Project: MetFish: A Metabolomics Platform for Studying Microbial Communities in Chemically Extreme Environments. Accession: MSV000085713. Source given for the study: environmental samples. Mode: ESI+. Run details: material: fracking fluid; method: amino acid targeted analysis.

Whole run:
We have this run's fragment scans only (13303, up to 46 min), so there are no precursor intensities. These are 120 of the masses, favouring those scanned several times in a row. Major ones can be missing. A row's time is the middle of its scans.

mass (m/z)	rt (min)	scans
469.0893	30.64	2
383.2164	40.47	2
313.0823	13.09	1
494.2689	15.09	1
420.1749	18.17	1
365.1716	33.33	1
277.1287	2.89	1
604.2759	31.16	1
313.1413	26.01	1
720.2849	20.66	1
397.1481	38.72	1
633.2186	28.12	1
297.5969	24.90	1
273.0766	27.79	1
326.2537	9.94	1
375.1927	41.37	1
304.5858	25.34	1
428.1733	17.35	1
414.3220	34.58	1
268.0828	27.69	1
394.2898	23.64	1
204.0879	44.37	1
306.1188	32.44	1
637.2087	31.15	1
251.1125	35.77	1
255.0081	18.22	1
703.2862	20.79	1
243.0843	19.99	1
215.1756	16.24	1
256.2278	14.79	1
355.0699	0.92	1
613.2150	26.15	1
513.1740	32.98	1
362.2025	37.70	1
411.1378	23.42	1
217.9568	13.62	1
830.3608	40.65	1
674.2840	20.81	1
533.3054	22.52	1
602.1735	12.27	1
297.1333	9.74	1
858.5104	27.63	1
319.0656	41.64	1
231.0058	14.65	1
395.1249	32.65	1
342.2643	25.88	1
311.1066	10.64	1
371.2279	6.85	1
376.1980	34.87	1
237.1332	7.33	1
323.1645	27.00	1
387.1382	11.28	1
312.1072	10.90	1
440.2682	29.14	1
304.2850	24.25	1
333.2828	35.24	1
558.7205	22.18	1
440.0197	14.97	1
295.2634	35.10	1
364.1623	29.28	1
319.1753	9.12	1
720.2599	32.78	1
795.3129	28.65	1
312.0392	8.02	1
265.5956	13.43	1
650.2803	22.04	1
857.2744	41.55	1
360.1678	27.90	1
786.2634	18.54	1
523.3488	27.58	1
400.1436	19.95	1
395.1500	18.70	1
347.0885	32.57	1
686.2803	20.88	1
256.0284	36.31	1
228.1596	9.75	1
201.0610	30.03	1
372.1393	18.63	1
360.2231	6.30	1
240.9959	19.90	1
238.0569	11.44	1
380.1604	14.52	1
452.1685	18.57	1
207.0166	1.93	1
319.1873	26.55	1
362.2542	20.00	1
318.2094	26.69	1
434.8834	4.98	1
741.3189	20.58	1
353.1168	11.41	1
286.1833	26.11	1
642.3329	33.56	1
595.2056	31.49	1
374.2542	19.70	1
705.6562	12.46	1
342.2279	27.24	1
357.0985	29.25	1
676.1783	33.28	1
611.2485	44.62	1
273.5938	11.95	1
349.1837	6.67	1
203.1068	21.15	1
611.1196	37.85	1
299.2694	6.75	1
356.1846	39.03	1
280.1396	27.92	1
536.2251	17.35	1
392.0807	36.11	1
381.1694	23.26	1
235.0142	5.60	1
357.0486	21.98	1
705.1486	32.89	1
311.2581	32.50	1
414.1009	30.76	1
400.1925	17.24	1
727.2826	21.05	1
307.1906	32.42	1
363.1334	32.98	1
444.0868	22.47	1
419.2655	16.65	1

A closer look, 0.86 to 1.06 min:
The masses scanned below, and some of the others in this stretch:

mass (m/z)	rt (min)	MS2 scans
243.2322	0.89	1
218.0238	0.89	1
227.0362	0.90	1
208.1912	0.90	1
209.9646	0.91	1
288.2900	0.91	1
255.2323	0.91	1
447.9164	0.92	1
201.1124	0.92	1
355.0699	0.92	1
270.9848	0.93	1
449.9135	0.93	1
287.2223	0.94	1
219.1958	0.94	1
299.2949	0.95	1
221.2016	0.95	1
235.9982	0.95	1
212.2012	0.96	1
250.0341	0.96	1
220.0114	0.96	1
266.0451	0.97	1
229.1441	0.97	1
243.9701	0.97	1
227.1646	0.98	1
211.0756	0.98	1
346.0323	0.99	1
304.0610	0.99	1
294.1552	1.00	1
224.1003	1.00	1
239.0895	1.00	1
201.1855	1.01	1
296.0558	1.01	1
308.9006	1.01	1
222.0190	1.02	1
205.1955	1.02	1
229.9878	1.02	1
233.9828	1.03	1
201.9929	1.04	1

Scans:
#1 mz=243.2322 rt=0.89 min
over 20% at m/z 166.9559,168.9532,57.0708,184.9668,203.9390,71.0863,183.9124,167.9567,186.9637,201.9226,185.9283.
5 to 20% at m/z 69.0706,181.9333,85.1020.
Likely formula C15H30O2 ([M+H]+, ion C15H31O2+). Some main peaks are unassigned, so the spectrum may be mixed.

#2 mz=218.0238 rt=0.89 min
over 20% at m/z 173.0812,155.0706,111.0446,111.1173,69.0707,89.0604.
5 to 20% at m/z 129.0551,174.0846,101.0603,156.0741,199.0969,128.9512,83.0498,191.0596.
By mass alone: 129.0551 C6H9O3+, 111.0446 C6H7O2+, 101.0603 C5H9O2+, 83.0498 C5H7O+, 69.0707 C5H9+. No confident formula. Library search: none.

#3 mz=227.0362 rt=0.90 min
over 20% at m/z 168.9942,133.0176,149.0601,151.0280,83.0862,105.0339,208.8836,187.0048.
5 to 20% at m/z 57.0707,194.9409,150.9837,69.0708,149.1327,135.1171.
By mass alone: 57.0707 C4H9+. No confident formula. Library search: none.

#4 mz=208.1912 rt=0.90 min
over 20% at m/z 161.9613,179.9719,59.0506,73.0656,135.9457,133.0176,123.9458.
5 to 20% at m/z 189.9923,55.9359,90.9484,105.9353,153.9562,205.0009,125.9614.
Likely formula C10H22O3 ([M+NH4]+, ion C10H26NO3+). Some main peaks are unassigned, so the spectrum may be mixed.

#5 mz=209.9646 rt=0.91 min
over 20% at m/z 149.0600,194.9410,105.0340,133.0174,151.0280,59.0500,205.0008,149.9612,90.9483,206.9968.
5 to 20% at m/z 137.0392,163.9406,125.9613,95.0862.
No confident formula. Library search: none.

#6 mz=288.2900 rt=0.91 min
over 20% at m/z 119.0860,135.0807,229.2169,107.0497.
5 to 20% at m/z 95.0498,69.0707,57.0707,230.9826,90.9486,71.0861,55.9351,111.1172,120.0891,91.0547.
Likely formula C17H34O2 ([M+NH4]+, ion C17H38NO2+).

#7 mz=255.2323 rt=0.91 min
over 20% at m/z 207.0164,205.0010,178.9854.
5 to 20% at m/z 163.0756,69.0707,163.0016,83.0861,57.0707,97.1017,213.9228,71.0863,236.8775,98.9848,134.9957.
Likely formula C16H30O2 ([M+H]+, ion C16H31O2+). Some main peaks are unassigned, so the spectrum may be mixed.

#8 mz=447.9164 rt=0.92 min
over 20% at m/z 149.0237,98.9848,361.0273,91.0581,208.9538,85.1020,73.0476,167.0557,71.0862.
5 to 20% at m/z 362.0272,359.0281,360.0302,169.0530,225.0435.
By mass alone: 85.1020 C6H13+, 71.0862 C5H11+. No confident formula. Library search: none.

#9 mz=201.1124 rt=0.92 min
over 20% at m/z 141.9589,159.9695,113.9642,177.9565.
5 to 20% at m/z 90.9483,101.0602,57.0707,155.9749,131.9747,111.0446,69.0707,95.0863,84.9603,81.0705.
Ion formula probably C10H17O4+. Some main peaks are unassigned, so the spectrum may be mixed.

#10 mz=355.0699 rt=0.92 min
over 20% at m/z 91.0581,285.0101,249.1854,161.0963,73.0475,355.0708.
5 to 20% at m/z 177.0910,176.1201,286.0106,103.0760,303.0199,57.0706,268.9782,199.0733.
By mass alone: 103.0760 C5H11O2+, 57.0706 C4H9+. No confident formula. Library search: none.

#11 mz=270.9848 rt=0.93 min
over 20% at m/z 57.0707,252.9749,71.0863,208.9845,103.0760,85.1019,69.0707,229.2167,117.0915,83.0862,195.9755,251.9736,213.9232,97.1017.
Precursor loses H2O to 252.9749. By mass alone: 69.0707 C5H9+, 57.0707 C4H9+. No confident formula. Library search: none.

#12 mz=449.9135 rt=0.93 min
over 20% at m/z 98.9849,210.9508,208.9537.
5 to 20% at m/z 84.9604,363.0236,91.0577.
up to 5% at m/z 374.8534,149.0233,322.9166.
Likely inorganic or metal-containing ion.

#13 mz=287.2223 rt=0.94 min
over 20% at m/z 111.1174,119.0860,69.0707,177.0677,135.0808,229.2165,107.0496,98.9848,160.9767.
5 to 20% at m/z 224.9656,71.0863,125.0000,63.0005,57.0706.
Likely formula C16H30O4 ([M+H]+, ion C16H31O4+).
Peak assignments:
- 229.2165 C14H29O2+ (loss of C2H2O2)
- 135.0808 C9H11O+
- 119.0860 C9H11+
- 111.1174 C8H15+
- 107.0496 C7H7O+
- 71.0863 C5H11+
- 69.0707 C5H9+
- 57.0706 C4H9+

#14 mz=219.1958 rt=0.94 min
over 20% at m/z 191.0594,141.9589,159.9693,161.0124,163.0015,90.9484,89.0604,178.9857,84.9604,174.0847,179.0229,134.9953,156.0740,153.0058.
Ion formula probably C12H27O3+. Some main peaks are unassigned, so the spectrum may be mixed.

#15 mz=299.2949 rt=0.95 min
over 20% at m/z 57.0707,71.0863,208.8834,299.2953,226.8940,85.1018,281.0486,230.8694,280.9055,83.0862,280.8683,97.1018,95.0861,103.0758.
Likely formula C19H38O2 ([M+H]+, ion C19H39O2+).
Peak assignments:
- 299.2953 C19H39O2+ precursor
- 103.0758 C5H11O2+
- 97.1018 C7H13+
- 95.0861 C7H11+
- 85.1018 C6H13+
- 83.0862 C6H11+
- 71.0863 C5H11+
- 57.0707 C4H9+

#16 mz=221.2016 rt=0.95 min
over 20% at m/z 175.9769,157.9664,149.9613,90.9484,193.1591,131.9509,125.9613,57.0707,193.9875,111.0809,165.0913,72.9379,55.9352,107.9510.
Ion formula probably C14H25N2+. Some main peaks are unassigned, so the spectrum may be mixed.

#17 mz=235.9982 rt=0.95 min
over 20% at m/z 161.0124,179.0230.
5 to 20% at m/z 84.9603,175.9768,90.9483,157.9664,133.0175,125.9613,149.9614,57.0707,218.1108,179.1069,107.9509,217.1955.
Likely calcium adduct ion: CaC7H9O5Na+.

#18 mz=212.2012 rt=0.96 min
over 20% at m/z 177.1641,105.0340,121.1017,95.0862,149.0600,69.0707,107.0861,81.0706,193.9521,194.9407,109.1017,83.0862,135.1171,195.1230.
Likely formula C13H22O ([M+NH4]+, ion C13H26NO+).

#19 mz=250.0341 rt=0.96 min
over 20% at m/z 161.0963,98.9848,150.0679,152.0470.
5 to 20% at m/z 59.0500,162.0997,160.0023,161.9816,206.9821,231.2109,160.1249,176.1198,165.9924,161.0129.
By mass alone: 59.0500 C3H7O+. No confident formula. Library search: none.

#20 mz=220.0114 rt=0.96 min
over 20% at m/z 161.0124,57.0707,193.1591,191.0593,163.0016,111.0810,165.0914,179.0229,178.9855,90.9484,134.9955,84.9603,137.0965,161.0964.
No confident formula. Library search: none.

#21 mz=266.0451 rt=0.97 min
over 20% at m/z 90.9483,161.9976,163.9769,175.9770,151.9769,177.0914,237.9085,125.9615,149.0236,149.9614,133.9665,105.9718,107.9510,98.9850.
Likely inorganic or metal-containing ion.

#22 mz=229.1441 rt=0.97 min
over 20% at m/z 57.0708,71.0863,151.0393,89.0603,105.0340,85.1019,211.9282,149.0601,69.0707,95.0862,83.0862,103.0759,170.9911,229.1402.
Likely formula C12H20O4 ([M+H]+, ion C12H21O4+).
Peak assignments:
- 149.0601 C9H9O2+
- 105.0340 C7H5O+
- 103.0759 C5H11O2+
- 95.0862 C7H11+
- 89.0603 C4H9O2+
- 85.1019 C6H13+
- 83.0862 C6H11+
- 71.0863 C5H11+
- 69.0707 C5H9+
- 57.0708 C4H9+

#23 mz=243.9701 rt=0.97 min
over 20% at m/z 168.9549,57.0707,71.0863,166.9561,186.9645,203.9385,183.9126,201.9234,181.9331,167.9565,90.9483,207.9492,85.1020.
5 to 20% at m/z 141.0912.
Precursor loses 2 H2O to 207.9492, C3H6 to 201.9234. No confident formula. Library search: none.

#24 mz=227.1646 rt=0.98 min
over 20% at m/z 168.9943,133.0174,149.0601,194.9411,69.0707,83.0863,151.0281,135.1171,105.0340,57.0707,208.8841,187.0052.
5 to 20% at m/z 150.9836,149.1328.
Likely formula C13H22O3 ([M+H]+, ion C13H23O3+).

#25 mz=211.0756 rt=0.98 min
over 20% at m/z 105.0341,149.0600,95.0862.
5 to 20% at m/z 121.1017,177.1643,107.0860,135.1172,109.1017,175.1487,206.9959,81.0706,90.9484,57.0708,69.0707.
Likely formula C14H10O2 ([M+H]+, ion C14H11O2+).

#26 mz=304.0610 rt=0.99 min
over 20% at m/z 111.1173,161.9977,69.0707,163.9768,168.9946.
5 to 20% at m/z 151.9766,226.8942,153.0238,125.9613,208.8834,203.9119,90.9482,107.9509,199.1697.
By mass alone: 69.0707 C5H9+. No confident formula. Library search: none.

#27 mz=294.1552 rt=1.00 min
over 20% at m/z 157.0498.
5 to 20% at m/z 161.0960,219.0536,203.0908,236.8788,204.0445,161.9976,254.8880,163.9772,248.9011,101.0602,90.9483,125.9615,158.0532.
[M+NH4]+ of C12H20O7; best candidate, uncertain: Triethyl citrate, CCOC(=O)CC(O)(CC(=O)OCC)C(=O)OCC.
Structure candidates for C12H20O7 [M+NH4]+, most likely first:
- 0.59 Triethyl citrate, CCOC(=O)CC(O)(CC(=O)OCC)C(=O)OCC
- 0.05 triethyl 1-hydroxypropane-1,2,3-tricarboxylate, CCOC(=O)CC(C(=O)OCC)C(O)C(=O)OCC
- 0.36 something else
Peak assignments:
- 161.0960 C11H13O+
- 157.0498 C7H9O4+
- 101.0602 C5H9O2+

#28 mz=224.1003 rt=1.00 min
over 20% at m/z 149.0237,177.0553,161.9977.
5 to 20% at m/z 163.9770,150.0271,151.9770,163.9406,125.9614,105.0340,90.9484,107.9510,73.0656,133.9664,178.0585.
[M+H]+ of C12H14O4, probably Diethyl phthalate, CCOC(=O)c1ccccc1C(=O)OCC. The selected precursor is its M+1 isotope peak.

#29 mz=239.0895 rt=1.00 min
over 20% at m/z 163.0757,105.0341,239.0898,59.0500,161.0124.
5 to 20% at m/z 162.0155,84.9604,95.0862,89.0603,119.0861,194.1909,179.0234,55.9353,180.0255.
Ion formula probably C10H16NaO5+. Another ion of the same compound would help confirm this.
Peak assignments:
- 239.0898 C10H16NaO5+ precursor
- 163.0757 C10H11O2+
- 119.0861 C9H11+
- 105.0341 C7H5O+
- 95.0862 C7H11+
- 89.0603 C4H9O2+
- 59.0500 C3H7O+

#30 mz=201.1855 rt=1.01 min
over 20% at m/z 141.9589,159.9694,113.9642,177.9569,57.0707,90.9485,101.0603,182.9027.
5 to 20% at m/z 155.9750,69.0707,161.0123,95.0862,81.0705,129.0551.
Likely formula C12H24O2 ([M+H]+, ion C12H25O2+). Some main peaks are unassigned, so the spectrum may be mixed.

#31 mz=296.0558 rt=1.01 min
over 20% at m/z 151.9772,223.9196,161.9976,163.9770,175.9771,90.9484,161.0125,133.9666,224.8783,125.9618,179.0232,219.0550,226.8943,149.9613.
Likely iron adduct ion: FeC8H17N4O3Na+.

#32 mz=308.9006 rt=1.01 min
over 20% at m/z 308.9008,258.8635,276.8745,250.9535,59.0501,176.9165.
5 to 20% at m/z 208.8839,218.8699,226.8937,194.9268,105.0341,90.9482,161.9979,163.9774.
Likely inorganic or metal-containing ion.

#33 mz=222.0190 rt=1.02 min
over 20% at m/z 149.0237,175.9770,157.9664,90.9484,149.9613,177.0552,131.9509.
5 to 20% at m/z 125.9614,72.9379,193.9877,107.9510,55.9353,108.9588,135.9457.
Likely iron adduct ion: FeC6H14O5+.

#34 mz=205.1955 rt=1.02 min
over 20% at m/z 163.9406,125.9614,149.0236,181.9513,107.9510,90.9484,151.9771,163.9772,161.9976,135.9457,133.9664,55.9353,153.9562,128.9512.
Ion formula probably C15H25+. The call may need more than this one scan. Some main peaks are unassigned, so the spectrum may be mixed.

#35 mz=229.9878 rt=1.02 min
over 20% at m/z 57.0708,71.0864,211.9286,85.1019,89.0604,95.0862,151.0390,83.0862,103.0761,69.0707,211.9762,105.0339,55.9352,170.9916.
No confident formula. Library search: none.

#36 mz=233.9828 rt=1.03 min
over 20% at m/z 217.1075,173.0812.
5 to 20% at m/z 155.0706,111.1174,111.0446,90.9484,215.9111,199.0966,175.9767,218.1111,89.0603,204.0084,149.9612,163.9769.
No confident formula. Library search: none.

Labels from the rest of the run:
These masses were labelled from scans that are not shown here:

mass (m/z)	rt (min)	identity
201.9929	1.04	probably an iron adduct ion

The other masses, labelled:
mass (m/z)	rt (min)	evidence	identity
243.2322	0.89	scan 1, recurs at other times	probably C15H30O2 [M+H]+ (the spectrum may be mixed) (perhaps background, or a peak's tail)
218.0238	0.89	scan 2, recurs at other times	unknown (perhaps background, or a peak's tail)
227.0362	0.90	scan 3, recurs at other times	unknown (perhaps background, or a peak's tail)
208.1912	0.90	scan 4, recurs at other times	probably C10H22O3 [M+NH4]+ (the spectrum may be mixed) (perhaps background, or a peak's tail)
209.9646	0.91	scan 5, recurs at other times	unknown (perhaps background, or a peak's tail)
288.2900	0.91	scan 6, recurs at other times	probably C17H34O2 [M+NH4]+ (perhaps background, or a peak's tail)
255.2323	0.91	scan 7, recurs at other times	probably C16H30O2 [M+H]+ (the spectrum may be mixed) (perhaps background, or a peak's tail)
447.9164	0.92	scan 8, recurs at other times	unknown (perhaps background, or a peak's tail)
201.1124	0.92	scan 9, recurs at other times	tentatively C10H17O4+ (the spectrum may be mixed) (perhaps background, or a peak's tail)
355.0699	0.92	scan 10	unknown
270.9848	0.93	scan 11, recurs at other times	unknown (perhaps background, or a peak's tail)
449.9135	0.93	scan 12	probably an inorganic or metal-containing ion
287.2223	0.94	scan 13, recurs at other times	probably C16H30O4 [M+H]+ (perhaps background, or a peak's tail)
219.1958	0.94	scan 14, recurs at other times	tentatively C12H27O3+ (the spectrum may be mixed) (perhaps background, or a peak's tail)
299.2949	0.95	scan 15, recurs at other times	probably C19H38O2 [M+H]+ (perhaps background, or a peak's tail)
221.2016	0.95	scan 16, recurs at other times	tentatively C14H25N2+ (the spectrum may be mixed) (perhaps background, or a peak's tail)
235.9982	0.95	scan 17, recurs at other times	probably a calcium adduct ion (perhaps background, or a peak's tail)
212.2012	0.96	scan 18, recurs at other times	probably C13H22O [M+NH4]+ (perhaps background, or a peak's tail)
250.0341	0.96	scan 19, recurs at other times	unknown (perhaps background, or a peak's tail)
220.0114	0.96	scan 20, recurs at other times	unknown (perhaps background, or a peak's tail)
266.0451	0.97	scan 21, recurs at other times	probably an inorganic or metal-containing ion (perhaps background, or a peak's tail)
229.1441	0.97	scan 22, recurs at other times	probably C12H20O4 [M+H]+ (perhaps background, or a peak's tail)
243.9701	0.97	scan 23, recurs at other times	unknown (perhaps background, or a peak's tail)
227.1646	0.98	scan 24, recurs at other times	probably C13H22O3 [M+H]+ (perhaps background, or a peak's tail)
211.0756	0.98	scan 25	probably C14H10O2 [M+H]+
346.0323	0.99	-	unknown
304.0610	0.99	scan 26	unknown
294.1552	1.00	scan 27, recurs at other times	tentatively Triethyl citrate, C12H20O7 [M+NH4]+, usually a lab contaminant (perhaps background, or a peak's tail)
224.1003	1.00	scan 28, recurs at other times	perhaps an isotope peak of C12H15O4+ (perhaps background, or a peak's tail)
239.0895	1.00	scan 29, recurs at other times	tentatively C10H16NaO5+ (perhaps background, or a peak's tail)
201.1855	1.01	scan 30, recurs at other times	probably C12H24O2 [M+H]+ (the spectrum may be mixed) (perhaps background, or a peak's tail)
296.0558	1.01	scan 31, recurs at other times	probably an iron adduct ion (perhaps background, or a peak's tail)
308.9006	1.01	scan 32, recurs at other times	probably an inorganic or metal-containing ion (perhaps background, or a peak's tail)
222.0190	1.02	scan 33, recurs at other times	probably an iron adduct ion (perhaps background, or a peak's tail)
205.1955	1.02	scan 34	tentatively C15H25+ (the spectrum may be mixed)
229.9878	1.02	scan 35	unknown
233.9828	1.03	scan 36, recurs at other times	unknown (perhaps background, or a peak's tail)